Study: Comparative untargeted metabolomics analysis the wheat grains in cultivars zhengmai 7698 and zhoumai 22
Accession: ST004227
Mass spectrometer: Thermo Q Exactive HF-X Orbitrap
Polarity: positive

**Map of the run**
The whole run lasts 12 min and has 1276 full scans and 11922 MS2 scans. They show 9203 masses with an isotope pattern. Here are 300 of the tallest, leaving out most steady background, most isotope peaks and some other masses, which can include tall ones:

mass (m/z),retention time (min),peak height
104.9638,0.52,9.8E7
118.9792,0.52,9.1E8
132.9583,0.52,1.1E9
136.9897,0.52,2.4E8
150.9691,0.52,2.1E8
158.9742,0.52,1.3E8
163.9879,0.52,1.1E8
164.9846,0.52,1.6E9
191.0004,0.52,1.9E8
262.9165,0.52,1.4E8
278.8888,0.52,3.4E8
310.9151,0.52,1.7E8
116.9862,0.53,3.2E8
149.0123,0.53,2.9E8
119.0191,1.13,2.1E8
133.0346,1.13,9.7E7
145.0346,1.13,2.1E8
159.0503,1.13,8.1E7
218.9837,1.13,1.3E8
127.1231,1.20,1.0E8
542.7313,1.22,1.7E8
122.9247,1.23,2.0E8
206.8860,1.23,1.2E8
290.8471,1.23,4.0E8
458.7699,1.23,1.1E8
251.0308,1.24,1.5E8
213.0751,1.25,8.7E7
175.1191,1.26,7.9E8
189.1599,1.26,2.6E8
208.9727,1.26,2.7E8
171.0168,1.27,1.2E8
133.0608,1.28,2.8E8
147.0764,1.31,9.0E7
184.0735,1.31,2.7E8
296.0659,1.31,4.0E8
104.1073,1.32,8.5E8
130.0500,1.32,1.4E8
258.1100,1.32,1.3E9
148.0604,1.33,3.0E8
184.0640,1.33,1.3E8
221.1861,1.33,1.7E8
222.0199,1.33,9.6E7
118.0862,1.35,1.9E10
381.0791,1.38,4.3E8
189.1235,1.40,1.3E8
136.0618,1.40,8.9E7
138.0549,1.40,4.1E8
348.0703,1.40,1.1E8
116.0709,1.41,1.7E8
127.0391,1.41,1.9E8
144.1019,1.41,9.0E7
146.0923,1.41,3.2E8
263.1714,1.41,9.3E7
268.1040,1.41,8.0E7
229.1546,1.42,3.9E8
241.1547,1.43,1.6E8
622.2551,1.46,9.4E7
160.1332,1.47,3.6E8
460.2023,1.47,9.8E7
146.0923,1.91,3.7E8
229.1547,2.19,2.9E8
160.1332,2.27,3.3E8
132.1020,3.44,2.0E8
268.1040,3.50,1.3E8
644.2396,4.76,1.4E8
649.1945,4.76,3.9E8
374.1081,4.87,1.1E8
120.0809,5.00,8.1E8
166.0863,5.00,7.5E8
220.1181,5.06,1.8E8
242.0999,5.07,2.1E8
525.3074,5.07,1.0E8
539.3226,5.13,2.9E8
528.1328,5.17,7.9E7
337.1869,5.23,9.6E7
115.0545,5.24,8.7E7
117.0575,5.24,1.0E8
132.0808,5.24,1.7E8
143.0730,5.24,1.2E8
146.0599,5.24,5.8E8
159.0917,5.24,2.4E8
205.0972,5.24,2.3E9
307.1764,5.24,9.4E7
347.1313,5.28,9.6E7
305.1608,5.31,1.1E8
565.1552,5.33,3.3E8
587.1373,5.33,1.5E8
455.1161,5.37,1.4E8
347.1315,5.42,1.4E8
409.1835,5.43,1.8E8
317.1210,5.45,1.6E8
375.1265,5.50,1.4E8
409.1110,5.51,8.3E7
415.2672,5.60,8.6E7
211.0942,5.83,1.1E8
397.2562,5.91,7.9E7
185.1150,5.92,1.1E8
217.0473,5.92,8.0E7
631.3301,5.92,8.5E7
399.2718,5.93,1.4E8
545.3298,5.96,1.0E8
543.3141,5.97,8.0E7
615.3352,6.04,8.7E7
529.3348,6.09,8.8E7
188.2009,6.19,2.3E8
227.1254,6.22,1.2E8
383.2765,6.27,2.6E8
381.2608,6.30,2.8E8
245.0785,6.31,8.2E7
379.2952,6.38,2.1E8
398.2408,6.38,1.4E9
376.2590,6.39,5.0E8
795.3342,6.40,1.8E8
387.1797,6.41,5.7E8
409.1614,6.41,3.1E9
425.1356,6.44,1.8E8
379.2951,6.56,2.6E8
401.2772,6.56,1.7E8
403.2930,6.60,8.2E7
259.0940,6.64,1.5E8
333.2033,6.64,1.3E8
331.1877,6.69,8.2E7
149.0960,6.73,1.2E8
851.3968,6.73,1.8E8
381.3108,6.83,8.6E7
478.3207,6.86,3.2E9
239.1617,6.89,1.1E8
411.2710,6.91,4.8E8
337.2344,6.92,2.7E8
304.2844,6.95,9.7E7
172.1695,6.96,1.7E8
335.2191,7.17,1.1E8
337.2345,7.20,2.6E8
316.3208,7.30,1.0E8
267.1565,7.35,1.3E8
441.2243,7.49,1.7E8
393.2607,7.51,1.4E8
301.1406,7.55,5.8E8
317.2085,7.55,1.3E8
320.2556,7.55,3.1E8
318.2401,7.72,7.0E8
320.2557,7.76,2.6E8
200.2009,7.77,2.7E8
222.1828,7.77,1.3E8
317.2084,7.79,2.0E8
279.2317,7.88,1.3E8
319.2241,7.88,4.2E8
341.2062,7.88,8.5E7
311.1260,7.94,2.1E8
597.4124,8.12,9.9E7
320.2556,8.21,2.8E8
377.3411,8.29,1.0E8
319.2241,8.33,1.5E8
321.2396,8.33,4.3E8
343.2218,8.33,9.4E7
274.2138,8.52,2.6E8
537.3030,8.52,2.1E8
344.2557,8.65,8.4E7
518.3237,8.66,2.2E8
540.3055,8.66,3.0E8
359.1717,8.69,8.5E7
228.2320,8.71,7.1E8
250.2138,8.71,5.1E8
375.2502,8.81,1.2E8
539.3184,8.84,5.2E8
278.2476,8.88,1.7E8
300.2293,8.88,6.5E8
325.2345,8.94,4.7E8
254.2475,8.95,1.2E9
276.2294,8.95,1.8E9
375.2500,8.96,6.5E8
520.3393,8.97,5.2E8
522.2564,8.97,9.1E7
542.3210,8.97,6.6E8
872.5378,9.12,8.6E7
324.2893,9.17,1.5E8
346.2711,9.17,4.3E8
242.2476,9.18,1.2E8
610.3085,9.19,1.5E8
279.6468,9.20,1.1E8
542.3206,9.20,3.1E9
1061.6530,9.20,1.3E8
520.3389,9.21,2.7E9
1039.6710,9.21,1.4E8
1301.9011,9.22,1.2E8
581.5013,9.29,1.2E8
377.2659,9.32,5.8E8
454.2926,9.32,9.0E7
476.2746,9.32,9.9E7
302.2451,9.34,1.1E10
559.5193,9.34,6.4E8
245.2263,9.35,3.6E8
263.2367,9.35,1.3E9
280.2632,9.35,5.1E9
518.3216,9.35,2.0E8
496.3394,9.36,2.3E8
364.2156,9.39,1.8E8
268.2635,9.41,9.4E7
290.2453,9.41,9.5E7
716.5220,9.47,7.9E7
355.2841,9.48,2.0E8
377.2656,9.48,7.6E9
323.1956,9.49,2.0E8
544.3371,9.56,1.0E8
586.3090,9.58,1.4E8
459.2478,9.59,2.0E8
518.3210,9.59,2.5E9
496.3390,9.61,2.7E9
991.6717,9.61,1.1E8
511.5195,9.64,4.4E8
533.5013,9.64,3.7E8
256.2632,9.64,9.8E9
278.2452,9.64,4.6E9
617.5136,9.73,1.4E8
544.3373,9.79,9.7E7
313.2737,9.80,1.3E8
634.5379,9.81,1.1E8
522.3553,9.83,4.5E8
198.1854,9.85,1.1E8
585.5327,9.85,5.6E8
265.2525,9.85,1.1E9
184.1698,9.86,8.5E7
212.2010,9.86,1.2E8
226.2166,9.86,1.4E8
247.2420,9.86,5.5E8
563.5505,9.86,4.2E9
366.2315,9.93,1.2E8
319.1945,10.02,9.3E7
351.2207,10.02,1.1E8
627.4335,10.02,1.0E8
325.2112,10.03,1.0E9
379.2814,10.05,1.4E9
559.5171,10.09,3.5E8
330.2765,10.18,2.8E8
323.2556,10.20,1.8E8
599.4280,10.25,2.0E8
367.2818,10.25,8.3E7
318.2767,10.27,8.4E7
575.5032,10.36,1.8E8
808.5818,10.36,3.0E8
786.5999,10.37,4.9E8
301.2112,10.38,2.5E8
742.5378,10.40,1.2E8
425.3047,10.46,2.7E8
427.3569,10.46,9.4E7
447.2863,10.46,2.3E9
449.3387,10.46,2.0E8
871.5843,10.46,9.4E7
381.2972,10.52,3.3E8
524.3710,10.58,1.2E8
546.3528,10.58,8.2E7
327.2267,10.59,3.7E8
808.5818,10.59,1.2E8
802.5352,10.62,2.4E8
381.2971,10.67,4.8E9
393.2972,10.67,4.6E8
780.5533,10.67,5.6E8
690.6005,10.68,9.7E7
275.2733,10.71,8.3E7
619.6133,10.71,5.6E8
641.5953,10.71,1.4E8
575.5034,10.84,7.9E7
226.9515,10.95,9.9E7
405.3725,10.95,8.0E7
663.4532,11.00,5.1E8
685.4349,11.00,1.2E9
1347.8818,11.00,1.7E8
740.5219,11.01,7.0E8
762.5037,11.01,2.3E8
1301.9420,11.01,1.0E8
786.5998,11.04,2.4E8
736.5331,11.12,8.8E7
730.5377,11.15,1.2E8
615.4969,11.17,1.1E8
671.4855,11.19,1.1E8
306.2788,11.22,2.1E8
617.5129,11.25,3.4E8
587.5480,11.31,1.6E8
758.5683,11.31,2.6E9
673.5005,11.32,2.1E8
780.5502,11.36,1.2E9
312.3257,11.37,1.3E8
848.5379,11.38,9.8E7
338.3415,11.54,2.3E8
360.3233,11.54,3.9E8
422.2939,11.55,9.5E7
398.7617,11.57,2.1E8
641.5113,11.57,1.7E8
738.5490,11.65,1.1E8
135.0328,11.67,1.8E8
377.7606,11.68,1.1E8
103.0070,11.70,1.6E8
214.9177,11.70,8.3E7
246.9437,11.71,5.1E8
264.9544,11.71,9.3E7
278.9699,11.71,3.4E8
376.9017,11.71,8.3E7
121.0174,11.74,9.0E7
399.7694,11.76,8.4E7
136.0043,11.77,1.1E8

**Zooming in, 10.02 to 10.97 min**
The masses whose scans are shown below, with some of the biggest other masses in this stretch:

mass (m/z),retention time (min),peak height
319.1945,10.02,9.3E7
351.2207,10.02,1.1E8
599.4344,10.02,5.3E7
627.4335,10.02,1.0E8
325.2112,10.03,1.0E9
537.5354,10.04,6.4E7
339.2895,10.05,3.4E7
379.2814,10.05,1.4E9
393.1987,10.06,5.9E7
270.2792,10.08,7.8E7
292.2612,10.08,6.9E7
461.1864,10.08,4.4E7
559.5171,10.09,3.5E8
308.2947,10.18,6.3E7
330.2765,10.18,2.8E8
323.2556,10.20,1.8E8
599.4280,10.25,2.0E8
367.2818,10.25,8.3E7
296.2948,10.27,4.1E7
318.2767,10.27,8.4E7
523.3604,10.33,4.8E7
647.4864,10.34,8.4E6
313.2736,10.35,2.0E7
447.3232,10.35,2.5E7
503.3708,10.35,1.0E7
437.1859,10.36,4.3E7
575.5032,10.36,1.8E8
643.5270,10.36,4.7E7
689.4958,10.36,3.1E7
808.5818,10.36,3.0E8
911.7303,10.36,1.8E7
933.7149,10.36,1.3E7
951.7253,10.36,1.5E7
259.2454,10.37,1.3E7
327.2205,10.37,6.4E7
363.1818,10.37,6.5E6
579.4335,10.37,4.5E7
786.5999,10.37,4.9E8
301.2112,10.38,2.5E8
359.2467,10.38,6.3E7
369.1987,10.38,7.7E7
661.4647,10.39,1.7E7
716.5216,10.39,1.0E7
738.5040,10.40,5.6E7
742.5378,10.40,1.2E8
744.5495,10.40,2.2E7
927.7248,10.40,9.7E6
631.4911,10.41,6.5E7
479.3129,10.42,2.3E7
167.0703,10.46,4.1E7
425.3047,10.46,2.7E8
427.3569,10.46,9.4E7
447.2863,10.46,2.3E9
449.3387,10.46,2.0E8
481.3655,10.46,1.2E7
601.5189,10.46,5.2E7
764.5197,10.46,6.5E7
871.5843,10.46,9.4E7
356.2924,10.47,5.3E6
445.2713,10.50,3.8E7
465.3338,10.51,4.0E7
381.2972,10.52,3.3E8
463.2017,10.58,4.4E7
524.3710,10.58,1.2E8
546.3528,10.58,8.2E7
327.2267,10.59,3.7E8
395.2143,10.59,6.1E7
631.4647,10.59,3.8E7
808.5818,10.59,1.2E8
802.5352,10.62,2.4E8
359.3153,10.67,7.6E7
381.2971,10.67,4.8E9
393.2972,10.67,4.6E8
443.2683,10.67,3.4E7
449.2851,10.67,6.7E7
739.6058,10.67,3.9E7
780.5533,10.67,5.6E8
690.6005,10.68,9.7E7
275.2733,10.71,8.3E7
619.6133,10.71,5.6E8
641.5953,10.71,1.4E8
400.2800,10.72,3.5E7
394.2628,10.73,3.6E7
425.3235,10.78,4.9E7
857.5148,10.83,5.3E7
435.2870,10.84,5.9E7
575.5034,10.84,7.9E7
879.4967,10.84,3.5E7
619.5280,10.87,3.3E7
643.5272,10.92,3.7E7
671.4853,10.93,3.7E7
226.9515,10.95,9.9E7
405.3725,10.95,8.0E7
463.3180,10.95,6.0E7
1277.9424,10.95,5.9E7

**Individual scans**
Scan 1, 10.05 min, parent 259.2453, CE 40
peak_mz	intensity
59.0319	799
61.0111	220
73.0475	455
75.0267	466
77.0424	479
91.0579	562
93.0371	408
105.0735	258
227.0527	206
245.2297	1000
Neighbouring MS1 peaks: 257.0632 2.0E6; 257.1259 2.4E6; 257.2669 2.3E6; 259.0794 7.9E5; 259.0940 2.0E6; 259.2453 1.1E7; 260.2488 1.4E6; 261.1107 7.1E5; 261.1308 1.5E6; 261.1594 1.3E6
Not annotated.

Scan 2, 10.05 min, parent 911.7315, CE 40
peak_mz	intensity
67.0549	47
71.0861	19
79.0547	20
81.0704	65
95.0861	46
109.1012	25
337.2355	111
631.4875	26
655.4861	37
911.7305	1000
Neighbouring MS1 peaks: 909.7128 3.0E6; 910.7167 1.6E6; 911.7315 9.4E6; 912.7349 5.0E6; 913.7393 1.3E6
Tentative composition C55H100NaO8+.
Peak formulas, by exact mass:
  m/z 911.7305 precursor
  m/z 337.2355 C18H34NaO4+
  m/z 109.1012 C8H13+
  m/z 95.0861 C7H11+
  m/z 81.0704 C6H9+
  m/z 79.0547 C6H7+
  m/z 71.0861 C5H11+
  m/z 67.0549 C5H7+

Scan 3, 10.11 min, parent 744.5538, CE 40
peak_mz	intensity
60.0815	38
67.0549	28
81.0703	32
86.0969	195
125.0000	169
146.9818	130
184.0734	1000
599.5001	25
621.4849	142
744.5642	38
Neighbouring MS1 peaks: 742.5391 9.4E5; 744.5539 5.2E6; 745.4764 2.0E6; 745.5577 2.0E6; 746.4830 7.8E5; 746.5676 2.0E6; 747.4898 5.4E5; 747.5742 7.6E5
C41H79NO8P+; most likely C41H78NO8P as [M+H]+. No structure assigned.
Peak formulas, by exact mass:
  m/z 744.5642 precursor
  m/z 621.4849 C34H70O7P+
  m/z 184.0734 C5H15NO4P+
  m/z 125.0000 C2H6O4P+
  m/z 86.0969 C5H12N+

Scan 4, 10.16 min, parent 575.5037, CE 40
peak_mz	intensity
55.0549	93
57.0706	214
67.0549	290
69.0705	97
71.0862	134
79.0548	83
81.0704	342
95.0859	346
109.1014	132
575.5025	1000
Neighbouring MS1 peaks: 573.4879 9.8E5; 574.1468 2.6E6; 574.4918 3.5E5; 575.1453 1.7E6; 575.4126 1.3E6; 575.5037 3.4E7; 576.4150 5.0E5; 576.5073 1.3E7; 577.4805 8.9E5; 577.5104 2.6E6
The ion is C37H67O4+.
Peak formulas, by exact mass:
  m/z 575.5025 precursor
  m/z 109.1014 C8H13+
  m/z 95.0859 C7H11+
  m/z 81.0704 C6H9+
  m/z 79.0548 C6H7+
  m/z 71.0862 C5H11+
  m/z 69.0705 C5H9+
  m/z 67.0549 C5H7+
  m/z 57.0706 C4H9+
  m/z 55.0549 C4H7+

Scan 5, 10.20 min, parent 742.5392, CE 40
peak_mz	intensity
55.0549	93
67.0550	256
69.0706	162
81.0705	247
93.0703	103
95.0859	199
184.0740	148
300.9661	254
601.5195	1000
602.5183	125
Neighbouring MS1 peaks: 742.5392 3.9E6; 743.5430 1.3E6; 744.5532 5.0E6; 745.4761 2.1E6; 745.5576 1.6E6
The ion is C41H77NO8P+.
Peak formulas, by exact mass:
  m/z 602.5183 C38H68NO4+
  m/z 601.5195 C39H69O4+
  m/z 184.0740 C5H15NO4P+
  m/z 95.0859 C7H11+
  m/z 93.0703 C7H9+
  m/z 81.0705 C6H9+
  m/z 69.0706 C5H9+
  m/z 67.0550 C5H7+
  m/z 55.0549 C4H7+

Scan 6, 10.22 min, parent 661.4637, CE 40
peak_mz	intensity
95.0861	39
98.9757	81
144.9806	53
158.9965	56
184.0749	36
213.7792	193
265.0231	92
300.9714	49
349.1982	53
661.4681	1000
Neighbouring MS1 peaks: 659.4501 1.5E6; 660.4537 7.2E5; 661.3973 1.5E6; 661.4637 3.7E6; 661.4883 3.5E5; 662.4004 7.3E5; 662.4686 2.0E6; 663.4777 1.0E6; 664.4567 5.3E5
C37H66NaO8+; most likely C37H66O8 as [M+Na]+. No structure assigned.

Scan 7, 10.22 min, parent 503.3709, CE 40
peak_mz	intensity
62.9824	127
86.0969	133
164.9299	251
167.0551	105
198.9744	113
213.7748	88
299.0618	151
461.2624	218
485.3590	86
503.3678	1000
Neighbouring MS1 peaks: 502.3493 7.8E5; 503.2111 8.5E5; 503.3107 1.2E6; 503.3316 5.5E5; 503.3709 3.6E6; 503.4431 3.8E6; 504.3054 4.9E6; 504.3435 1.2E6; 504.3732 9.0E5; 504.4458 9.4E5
Low-mass fragments fit 86.0969 C5H12N+. The spectrum may be mixed.

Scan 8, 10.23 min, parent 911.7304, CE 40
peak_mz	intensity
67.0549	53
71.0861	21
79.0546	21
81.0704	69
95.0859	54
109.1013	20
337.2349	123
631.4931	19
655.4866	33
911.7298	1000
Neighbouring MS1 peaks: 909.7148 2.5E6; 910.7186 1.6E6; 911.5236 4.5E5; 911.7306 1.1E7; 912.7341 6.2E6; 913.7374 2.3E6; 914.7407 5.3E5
Tentative composition C55H100NaO8+.
Peak formulas, by exact mass:
  m/z 911.7298 precursor
  m/z 337.2349 C18H34NaO4+
  m/z 109.1013 C8H13+
  m/z 95.0859 C7H11+
  m/z 81.0704 C6H9+
  m/z 79.0546 C6H7+
  m/z 71.0861 C5H11+
  m/z 67.0549 C5H7+

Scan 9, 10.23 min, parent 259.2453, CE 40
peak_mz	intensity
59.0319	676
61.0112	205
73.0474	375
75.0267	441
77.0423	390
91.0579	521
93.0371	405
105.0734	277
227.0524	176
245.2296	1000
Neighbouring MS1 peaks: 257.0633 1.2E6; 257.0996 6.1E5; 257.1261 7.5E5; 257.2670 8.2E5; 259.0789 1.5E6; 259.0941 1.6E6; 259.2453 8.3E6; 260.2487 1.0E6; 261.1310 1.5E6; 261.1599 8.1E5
Not annotated.

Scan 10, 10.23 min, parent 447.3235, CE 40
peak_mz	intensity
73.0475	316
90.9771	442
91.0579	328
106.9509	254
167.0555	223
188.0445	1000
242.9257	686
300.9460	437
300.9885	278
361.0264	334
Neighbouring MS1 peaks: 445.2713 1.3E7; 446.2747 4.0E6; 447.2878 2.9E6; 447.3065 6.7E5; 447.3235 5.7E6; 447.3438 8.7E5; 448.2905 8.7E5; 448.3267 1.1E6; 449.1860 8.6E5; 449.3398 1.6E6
Unknown.

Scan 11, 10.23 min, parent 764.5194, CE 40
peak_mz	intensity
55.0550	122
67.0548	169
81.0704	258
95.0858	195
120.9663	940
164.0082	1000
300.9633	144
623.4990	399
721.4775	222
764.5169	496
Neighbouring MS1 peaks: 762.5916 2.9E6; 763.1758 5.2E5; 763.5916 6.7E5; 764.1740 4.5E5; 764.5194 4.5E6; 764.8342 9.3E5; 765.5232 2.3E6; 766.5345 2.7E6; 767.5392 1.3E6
The ion is C41H76NNaO8P+. Class: Glycerophospholipids.
Peak formulas, by exact mass:
  m/z 764.5169 precursor
  m/z 721.4775 C39H71NaO8P+ (loss of C2H5N)
  m/z 164.0082 C2H8NNaO4P+
  m/z 95.0858 C7H11+
  m/z 81.0704 C6H9+
  m/z 67.0548 C5H7+
  m/z 55.0550 C4H7+

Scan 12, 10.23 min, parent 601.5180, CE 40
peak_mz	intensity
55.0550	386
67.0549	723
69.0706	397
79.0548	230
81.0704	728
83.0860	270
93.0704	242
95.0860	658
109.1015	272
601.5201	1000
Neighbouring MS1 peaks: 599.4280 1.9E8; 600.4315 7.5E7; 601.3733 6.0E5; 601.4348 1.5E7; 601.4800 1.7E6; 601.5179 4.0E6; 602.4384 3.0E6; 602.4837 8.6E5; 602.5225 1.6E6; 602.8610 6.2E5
Elutes with scan 5, whose fragments include this mass, so it may be a piece formed before the scan. From this scan alone: C39H69O4+; most likely C39H70O5 as [M+H-H2O]+. No structure assigned.
Peak formulas, by exact mass:
  m/z 601.5201 precursor
  m/z 109.1015 C8H13+
  m/z 95.0860 C7H11+
  m/z 93.0704 C7H9+
  m/z 83.0860 C6H11+
  m/z 81.0704 C6H9+
  m/z 79.0548 C6H7+
  m/z 69.0706 C5H9+
  m/z 67.0549 C5H7+
  m/z 55.0550 C4H7+

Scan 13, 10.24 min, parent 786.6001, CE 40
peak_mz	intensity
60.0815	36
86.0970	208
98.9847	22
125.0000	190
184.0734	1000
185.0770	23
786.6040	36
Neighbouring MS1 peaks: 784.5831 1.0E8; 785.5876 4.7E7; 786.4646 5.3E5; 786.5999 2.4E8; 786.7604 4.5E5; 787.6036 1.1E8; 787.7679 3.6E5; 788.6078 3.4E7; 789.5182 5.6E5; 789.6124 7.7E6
Lipid: PC 36:2 (C44H84NO8P, [M+H]+).
Peak formulas, by exact mass:
  m/z 786.6040 precursor
  m/z 184.0734 C5H15NO4P+
  m/z 125.0000 C2H6O4P+
  m/z 86.0970 C5H12N+

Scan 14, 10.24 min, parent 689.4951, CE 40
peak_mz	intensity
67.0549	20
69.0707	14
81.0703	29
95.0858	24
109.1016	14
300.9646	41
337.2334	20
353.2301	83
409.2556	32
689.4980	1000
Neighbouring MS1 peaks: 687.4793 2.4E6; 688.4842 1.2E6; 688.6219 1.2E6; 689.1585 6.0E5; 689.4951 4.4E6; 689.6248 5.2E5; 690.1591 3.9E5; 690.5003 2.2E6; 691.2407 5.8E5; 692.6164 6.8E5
C39H70NaO8+; most likely C39H70O8 as [M+Na]+. No structure assigned.
Peak formulas, by exact mass:
  m/z 689.4980 precursor
  m/z 409.2556 C21H38NaO6+
  m/z 353.2301 C18H34NaO5+
  m/z 109.1016 C8H13+
  m/z 95.0858 C7H11+
  m/z 81.0703 C6H9+
  m/z 69.0707 C5H9+
  m/z 67.0549 C5H7+

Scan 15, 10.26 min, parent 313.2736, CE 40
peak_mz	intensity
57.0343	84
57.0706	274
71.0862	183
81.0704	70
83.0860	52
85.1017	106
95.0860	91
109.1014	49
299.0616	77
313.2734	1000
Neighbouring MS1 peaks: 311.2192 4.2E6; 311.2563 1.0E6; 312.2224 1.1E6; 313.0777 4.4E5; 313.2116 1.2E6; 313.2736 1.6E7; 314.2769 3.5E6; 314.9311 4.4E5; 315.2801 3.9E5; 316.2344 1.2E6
The ion is C19H37O3+. May be an in-source fragment.
Peak formulas, by exact mass:
  m/z 313.2734 precursor
  m/z 109.1014 C8H13+
  m/z 95.0860 C7H11+
  m/z 85.1017 C6H13+
  m/z 83.0860 C6H11+
  m/z 81.0704 C6H9+
  m/z 71.0862 C5H11+
  m/z 57.0706 C4H9+
  m/z 57.0343 C3H5O+

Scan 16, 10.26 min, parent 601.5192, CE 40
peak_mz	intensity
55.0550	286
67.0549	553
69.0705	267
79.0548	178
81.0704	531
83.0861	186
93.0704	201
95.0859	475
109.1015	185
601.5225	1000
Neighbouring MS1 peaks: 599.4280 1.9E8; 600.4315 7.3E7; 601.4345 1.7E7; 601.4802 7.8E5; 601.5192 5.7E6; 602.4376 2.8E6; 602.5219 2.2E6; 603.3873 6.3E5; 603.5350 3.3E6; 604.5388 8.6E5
Elutes with scan 5, whose fragments include this mass, so it may be a piece formed before the scan. From this scan alone: C39H69O4+; most likely C39H70O5 as [M+H-H2O]+. No structure assigned. Class: Glycerolipids.
Peak formulas, by exact mass:
  m/z 601.5225 precursor
  m/z 109.1015 C8H13+
  m/z 95.0859 C7H11+
  m/z 93.0704 C7H9+
  m/z 83.0861 C6H11+
  m/z 81.0704 C6H9+
  m/z 79.0548 C6H7+
  m/z 69.0705 C5H9+
  m/z 67.0549 C5H7+
  m/z 55.0550 C4H7+

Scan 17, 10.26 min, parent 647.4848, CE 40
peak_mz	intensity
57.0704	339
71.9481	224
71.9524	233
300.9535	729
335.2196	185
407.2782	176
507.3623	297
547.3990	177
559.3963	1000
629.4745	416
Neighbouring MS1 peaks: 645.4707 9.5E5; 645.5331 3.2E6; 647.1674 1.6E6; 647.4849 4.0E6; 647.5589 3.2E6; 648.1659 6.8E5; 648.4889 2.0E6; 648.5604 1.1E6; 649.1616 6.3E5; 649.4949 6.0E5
Neutral losses: H2O to 629.4745. Low-mass fragments fit 57.0704 C4H9+. The spectrum may be mixed.

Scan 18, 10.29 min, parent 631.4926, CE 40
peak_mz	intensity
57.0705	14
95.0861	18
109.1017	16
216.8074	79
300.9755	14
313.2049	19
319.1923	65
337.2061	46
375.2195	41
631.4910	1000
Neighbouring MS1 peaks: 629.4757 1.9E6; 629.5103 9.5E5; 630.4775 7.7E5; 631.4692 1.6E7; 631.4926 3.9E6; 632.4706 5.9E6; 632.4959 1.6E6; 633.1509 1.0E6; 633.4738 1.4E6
The ion is C37H68NaO6+. A better scan would help confirm this. The spectrum may be mixed.

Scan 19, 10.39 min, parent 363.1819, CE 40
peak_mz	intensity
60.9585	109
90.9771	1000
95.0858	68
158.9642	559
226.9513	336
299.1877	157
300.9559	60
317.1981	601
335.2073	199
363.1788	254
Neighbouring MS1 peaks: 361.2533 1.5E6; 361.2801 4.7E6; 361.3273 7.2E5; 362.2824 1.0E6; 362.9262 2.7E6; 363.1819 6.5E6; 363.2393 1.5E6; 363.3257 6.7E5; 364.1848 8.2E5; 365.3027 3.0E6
Low-mass fragments fit 95.0858 C7H11+.

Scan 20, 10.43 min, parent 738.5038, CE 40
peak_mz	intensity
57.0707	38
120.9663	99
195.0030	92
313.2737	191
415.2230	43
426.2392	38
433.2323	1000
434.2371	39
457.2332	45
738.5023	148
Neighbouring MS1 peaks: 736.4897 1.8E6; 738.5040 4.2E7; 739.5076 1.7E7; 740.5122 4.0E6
Likely LNAPE 16:0/N-18:2, CCCCCC=CCC=CCCCCCCCC(=O)NCCOP(=O)(O)OCC(O)COC(=O)CCCCCCCCCCCCCCC or a close isomer (C39H74NO8P, [M+Na]+). Class: Glycerophospholipids.
Peak formulas, by exact mass:
  m/z 738.5023 precursor
  m/z 457.2332 C21H39NaO7P+
  m/z 433.2323 C19H39NaO7P+
  m/z 415.2230 C19H37NaO6P+
  m/z 313.2737 C19H37O3+
  m/z 195.0030 C3H9NaO6P+

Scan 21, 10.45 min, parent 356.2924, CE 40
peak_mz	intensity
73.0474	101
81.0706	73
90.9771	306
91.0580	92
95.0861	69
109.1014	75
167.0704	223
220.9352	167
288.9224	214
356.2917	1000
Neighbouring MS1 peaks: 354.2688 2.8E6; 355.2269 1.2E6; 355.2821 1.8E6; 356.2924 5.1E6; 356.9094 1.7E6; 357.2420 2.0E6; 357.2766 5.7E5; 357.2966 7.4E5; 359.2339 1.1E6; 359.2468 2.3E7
The ion is C22H39NNaO+. This ion alone may not settle the call.

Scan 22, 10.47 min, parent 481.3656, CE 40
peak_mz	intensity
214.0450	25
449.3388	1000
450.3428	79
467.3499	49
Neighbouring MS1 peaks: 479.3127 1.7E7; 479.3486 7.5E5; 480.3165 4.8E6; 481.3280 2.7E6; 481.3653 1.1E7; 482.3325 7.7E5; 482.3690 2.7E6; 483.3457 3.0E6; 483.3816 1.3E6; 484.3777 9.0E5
Formula candidates: C25H54O6P+, score 0.53; C30H50NaO3+, score 0.09. Top candidate: [M+H]+ of C25H53O6P. Assuming C25H54O6P+: fragment formulas: 467.3499 C24H52O6P+, 449.3388 C24H50O5P+.

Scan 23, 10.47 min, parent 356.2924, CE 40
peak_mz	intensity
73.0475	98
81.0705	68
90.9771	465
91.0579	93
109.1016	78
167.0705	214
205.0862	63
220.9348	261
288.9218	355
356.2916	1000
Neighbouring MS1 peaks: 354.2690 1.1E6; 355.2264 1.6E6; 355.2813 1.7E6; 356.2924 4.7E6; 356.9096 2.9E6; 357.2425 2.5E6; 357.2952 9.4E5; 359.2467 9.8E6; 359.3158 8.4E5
The ion is C22H39NNaO+. This ion alone may not settle the call.

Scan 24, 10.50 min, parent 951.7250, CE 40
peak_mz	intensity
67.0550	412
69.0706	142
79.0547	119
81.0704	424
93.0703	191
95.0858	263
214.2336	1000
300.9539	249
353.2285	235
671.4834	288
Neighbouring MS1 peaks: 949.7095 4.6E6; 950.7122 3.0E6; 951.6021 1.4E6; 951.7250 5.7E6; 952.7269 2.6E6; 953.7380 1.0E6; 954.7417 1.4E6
Tentative composition C57H100NaO9+. A better scan would help confirm this.
Peak formulas, by exact mass:
  m/z 353.2285 C27H29+
  m/z 95.0858 C7H11+
  m/z 93.0703 C7H9+
  m/z 81.0704 C6H9+
  m/z 79.0547 C6H7+
  m/z 69.0706 C5H9+
  m/z 67.0550 C5H7+

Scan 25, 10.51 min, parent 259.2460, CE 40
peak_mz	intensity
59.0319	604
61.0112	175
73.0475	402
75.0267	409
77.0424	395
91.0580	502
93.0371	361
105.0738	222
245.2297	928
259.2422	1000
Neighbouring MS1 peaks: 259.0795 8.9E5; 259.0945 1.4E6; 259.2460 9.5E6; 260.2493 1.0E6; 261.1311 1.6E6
Unknown.

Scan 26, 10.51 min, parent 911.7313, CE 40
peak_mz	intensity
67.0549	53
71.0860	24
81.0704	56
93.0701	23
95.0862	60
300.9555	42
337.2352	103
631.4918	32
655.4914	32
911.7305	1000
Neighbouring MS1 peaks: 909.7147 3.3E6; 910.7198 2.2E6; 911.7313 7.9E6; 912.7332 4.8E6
Tentative composition C55H100NaO8+.
Peak formulas, by exact mass:
  m/z 911.7305 precursor
  m/z 655.4914 C39H68NaO6+
  m/z 631.4918 C37H68NaO6+
  m/z 337.2352 C18H34NaO4+
  m/z 95.0862 C7H11+
  m/z 93.0701 C7H9+
  m/z 81.0704 C6H9+
  m/z 71.0860 C5H11+
  m/z 67.0549 C5H7+

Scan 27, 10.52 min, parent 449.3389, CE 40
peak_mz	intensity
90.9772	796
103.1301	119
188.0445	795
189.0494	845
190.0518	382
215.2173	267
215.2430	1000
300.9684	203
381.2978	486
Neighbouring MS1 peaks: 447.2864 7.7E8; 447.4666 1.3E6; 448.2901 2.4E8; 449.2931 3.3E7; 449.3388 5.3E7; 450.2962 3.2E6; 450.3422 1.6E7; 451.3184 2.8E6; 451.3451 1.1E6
The ion is C29H46NaO2+. This ion alone may not settle the call.

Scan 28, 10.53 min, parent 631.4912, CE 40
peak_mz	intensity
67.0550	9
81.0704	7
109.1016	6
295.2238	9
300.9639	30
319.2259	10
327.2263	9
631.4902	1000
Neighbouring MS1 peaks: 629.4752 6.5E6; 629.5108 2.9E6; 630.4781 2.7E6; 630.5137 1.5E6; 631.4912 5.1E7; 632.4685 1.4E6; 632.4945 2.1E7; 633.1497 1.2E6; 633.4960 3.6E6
The ion is C37H68NaO6+.

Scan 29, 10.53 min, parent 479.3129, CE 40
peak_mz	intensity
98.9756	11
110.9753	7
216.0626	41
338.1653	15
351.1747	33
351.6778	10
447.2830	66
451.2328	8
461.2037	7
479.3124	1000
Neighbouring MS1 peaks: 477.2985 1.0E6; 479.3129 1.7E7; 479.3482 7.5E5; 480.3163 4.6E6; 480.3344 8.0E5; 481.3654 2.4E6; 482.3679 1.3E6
Tentative composition C24H48O7P+. This ion alone may not settle the call.

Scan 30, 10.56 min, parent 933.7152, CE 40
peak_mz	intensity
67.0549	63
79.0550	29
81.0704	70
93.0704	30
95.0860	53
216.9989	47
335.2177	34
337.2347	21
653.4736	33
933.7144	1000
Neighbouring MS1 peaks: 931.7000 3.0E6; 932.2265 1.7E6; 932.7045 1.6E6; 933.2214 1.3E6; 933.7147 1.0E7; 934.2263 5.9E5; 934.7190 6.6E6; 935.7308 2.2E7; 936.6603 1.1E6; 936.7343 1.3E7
Tentative composition C57H98NaO8+.
Peak formulas, by exact mass:
  m/z 933.7144 precursor
  m/z 337.2347 C18H34NaO4+
  m/z 216.9989 C7H5O8+
  m/z 95.0860 C7H11+
  m/z 93.0704 C7H9+
  m/z 81.0704 C6H9+
  m/z 79.0550 C6H7+
  m/z 67.0549 C5H7+

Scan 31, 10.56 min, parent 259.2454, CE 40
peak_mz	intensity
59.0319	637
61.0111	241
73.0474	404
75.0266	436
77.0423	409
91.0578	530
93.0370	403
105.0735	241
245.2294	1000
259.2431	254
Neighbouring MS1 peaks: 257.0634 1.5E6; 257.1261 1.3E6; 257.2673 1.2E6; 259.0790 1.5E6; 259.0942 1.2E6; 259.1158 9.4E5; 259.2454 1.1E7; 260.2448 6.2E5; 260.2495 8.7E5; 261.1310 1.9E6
Unknown.

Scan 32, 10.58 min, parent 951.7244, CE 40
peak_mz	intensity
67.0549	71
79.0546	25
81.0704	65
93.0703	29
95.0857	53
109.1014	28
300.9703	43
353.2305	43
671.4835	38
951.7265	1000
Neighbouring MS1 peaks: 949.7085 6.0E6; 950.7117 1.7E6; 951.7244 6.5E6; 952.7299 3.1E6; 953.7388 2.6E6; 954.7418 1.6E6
Tentative composition C57H100NaO9+.
Peak formulas, by exact mass:
  m/z 951.7265 precursor
  m/z 353.2305 C18H34NaO5+
  m/z 109.1014 C8H13+
  m/z 95.0857 C7H11+
  m/z 93.0703 C7H9+
  m/z 81.0704 C6H9+
  m/z 79.0546 C6H7+
  m/z 67.0549 C5H7+

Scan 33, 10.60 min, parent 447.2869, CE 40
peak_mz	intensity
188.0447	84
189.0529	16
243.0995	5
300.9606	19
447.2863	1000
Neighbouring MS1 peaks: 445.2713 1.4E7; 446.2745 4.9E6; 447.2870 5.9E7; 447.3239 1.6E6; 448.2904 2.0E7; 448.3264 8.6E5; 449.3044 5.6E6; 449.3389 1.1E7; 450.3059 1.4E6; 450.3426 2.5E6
C28H40NaO3+; most likely C28H40O3 as [M+Na]+. No structure assigned. Class: Prenol lipids. A better scan would help confirm this.
Candidates for C28H40O3 [M+Na]+, with the chance of each:
  COC1=CC(=O)C(C)=C(CC=C(C)CCC=C(C)CCC=C(C)CCC=C(C)C)C1=O 19%
  something else 81%
Peak formulas, by exact mass:
  m/z 447.2863 precursor
  m/z 243.0995 C13H16NaO3+
  m/z 189.0529 C9H10NaO3+
  m/z 188.0447 C9H9NaO3+•

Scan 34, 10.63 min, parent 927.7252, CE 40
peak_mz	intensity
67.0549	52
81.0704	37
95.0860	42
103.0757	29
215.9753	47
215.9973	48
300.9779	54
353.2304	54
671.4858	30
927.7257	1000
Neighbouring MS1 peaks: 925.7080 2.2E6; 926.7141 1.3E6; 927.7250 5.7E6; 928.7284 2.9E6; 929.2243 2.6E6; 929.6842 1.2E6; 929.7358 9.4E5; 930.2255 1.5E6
Tentative composition C55H100NaO9+.
Peak formulas, by exact mass:
  m/z 927.7257 precursor
  m/z 671.4858 C39H68NaO7+
  m/z 353.2304 C18H34NaO5+
  m/z 103.0757 C5H11O2+
  m/z 95.0860 C7H11+
  m/z 81.0704 C6H9+
  m/z 67.0549 C5H7+

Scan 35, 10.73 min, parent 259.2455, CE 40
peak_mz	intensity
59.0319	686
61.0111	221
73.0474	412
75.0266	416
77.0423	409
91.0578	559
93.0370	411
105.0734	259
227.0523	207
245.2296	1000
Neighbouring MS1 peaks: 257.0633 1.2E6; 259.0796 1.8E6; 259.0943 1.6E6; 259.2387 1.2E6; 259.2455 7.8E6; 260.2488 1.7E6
Not annotated.

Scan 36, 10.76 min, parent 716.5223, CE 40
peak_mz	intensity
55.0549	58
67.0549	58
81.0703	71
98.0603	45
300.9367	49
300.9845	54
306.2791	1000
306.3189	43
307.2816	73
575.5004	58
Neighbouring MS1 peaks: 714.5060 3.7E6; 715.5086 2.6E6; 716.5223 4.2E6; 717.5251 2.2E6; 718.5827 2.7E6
This mass peaks at the same time as that of scan 20, and the two masses fit one molecule, C39H74NO8P, as [M+Na]+ there and [M+H]+ here. The ion is then C39H75NO8P+.
Peak formulas, by exact mass:
  m/z 306.2791 C20H36NO+
  m/z 98.0603 C5H8NO+
  m/z 81.0703 C6H9+
  m/z 67.0549 C5H7+
  m/z 55.0549 C4H7+

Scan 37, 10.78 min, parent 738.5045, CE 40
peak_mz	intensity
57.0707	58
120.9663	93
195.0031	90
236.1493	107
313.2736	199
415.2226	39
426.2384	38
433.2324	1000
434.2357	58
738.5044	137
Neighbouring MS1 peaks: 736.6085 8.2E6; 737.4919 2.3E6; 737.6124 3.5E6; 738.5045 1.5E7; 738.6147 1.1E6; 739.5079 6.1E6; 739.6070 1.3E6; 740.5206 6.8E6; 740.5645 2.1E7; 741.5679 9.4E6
Likely LNAPE 16:0/N-18:2, CCCCCC=CCC=CCCCCCCCC(=O)NCCOP(=O)(O)OCC(O)COC(=O)CCCCCCCCCCCCCCC or a close isomer (C39H74NO8P, [M+Na]+).
Peak formulas, by exact mass:
  m/z 738.5044 precursor
  m/z 433.2324 C19H39NaO7P+
  m/z 313.2736 C19H37O3+
  m/z 236.1493 C10H22NO5+
  m/z 195.0031 C3H9NaO6P+
  m/z 57.0707 C4H9+

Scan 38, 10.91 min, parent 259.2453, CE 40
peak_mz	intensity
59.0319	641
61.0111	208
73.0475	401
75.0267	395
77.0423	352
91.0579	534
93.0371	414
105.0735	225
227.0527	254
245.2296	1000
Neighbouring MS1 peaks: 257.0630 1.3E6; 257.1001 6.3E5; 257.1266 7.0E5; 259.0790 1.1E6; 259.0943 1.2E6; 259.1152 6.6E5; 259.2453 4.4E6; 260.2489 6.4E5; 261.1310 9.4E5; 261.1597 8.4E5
Unassigned.

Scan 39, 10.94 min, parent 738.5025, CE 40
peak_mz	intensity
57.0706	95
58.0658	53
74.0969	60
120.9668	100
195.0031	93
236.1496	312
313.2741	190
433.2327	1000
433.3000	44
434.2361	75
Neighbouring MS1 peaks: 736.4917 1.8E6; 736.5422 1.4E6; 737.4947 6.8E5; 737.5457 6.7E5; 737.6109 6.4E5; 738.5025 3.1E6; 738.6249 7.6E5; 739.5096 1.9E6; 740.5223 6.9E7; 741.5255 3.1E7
Likely LNAPE 16:0/N-18:2, CCCCCC=CCC=CCCCCCCCC(=O)NCCOP(=O)(O)OCC(O)COC(=O)CCCCCCCCCCCCCCC or a close isomer (C39H74NO8P, [M+Na]+).
Peak formulas, by exact mass:
  m/z 433.2327 C19H39NaO7P+
  m/z 313.2741 C19H37O3+
  m/z 236.1496 C10H22NO5+
  m/z 195.0031 C3H9NaO6P+
  m/z 74.0969 C4H12N+
  m/z 58.0658 C3H8N+
  m/z 57.0706 C4H9+

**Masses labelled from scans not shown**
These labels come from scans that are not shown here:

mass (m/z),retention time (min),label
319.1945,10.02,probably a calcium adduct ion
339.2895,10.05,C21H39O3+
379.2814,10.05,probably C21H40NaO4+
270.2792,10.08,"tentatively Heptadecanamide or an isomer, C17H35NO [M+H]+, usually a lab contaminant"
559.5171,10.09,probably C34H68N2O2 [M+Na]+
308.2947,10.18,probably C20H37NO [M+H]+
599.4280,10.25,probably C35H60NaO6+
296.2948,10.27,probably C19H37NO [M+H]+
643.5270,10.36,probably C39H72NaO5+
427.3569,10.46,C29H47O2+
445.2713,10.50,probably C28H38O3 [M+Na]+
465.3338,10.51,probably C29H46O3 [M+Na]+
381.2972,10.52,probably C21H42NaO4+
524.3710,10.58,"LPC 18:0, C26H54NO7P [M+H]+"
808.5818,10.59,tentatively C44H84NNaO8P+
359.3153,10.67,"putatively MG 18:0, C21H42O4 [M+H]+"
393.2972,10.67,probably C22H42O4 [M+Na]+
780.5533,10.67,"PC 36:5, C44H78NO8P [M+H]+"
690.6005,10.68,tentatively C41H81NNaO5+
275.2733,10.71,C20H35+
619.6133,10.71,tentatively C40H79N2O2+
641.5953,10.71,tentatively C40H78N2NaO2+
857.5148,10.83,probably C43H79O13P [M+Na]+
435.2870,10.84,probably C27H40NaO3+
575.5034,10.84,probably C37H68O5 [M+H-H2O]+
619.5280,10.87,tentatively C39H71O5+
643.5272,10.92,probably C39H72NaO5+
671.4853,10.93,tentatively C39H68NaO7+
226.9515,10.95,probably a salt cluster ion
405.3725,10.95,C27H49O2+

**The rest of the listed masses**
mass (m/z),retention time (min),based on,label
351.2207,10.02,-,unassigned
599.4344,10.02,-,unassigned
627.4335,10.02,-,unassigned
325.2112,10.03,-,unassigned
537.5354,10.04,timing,probably [M+H]+ of the molecule that gives 559.5171 (C34H68N2O2)
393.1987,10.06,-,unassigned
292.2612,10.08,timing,"probably [M+Na]+ of the molecule that gives 270.2792 (tentatively Heptadecanamide or an isomer), usually a lab contaminant"
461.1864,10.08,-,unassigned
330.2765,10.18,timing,probably [M+Na]+ of the molecule that gives 308.2947 (C20H37NO)
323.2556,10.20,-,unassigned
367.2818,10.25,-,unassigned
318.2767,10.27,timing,probably [M+Na]+ of the molecule that gives 296.2948 (C19H37NO)
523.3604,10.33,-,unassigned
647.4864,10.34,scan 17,unassigned
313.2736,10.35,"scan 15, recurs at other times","C19H37O3+ (perhaps background, or a peak's tail)"
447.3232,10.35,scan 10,unassigned
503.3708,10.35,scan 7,unassigned
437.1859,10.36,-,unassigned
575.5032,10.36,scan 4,C37H67O4+
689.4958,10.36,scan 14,probably C39H70O8 [M+Na]+
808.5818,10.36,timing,probably [M+Na]+ of the molecule that gives 786.5999 (PC 36:2)
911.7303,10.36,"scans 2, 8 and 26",tentatively C55H100NaO8+
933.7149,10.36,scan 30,tentatively C57H98NaO8+
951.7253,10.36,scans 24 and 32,tentatively C57H100NaO9+
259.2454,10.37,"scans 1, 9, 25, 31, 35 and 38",unassigned
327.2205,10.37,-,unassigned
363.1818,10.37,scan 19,unassigned
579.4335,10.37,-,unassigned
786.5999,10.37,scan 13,"PC 36:2, C44H84NO8P [M+H]+"
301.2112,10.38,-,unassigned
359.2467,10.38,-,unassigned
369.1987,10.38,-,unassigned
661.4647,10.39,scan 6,probably C37H66O8 [M+Na]+
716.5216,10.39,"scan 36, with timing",probably [M+H]+ of the molecule that gives 738.5040 (likely LNAPE 16:0/N-18:2 or an isomer)
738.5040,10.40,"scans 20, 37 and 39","likely LNAPE 16:0/N-18:2 or an isomer, C39H74NO8P [M+Na]+"
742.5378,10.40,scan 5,C41H77NO8P+
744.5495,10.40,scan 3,probably C41H78NO8P [M+H]+
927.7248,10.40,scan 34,tentatively C55H100NaO9+
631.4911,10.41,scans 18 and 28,probably C37H68NaO6+ (the spectrum may be mixed)
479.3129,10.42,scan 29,tentatively C24H48O7P+
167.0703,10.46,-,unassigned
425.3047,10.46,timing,probably [M+H]+ of the molecule that gives 447.2863 (C28H40O3)
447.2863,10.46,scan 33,probably C28H40O3 [M+Na]+
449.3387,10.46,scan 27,probably C29H46NaO2+
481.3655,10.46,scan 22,unassigned
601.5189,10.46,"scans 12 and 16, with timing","C39H69O4+, probably an in-source fragment of the molecule that gives 742.5378 (C41H77NO8P+)"
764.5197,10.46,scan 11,C41H76NNaO8P+
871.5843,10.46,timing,probably [2M+Na]+ of the molecule that gives 447.2863 (C28H40O3)
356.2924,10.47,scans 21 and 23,probably C22H39NNaO+
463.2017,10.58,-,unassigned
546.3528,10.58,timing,probably [M+Na]+ of the molecule that gives 524.3710 (LPC 18:0)
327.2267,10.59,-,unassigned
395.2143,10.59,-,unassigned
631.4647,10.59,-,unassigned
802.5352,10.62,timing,probably [M+Na]+ of the molecule that gives 780.5533 (PC 36:5)
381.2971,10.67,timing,probably [M+Na]+ of the molecule that gives 359.3153 (putatively MG 18:0)
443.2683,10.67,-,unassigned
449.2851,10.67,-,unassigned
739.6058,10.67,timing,probably [2M+Na]+ of the molecule that gives 359.3153 (putatively MG 18:0)
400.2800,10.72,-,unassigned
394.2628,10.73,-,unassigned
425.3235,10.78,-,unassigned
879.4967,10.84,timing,probably [M+2Na-H]+ of the molecule that gives 857.5148 (C43H79O13P)
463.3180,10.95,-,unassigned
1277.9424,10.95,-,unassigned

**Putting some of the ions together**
- At 10.08 min, 2 masses probably come from one molecule, tentatively Heptadecanamide or an isomer (C17H35NO), usually a lab contaminant: 270.2792 [M+H]+ and 292.2612 [M+Na]+.
- At 10.09 min, 2 masses probably come from one molecule, C34H68N2O2: 559.5171 [M+Na]+ and 537.5354 [M+H]+.
- At 10.18 min, 2 masses probably come from one molecule, C20H37NO: 308.2947 [M+H]+ and 330.2765 [M+Na]+.
- At 10.27 min, 2 masses probably come from one molecule, C19H37NO: 296.2948 [M+H]+ and 318.2767 [M+Na]+.
- At 10.37 min, 2 masses probably come from one molecule, PC 36:2 (C44H84NO8P): 786.5999 [M+H]+ and 808.5818 [M+Na]+.
- At 10.40 min, 2 masses probably come from one molecule, likely LNAPE 16:0/N-18:2 or an isomer (C39H74NO8P): 738.5040 [M+Na]+ and 716.5216 [M+H]+.
- At 10.46 min, 3 masses probably come from one molecule, C28H40O3: 447.2863 [M+Na]+, 425.3047 [M+H]+ and 871.5843 [2M+Na]+.
- At 10.58 min, 2 masses probably come from one molecule, LPC 18:0 (C26H54NO7P): 524.3710 [M+H]+ and 546.3528 [M+Na]+.
- At 10.67 min, 2 masses probably come from one molecule, PC 36:5 (C44H78NO8P): 780.5533 [M+H]+ and 802.5352 [M+Na]+.
- At 10.67 min, 3 masses probably come from one molecule, putatively MG 18:0 (C21H42O4): 359.3153 [M+H]+, 381.2971 [M+Na]+ and 739.6058 [2M+Na]+.
- At 10.83 min, 2 masses probably come from one molecule, C43H79O13P: 857.5148 [M+Na]+ and 879.4967 [M+2Na-H]+.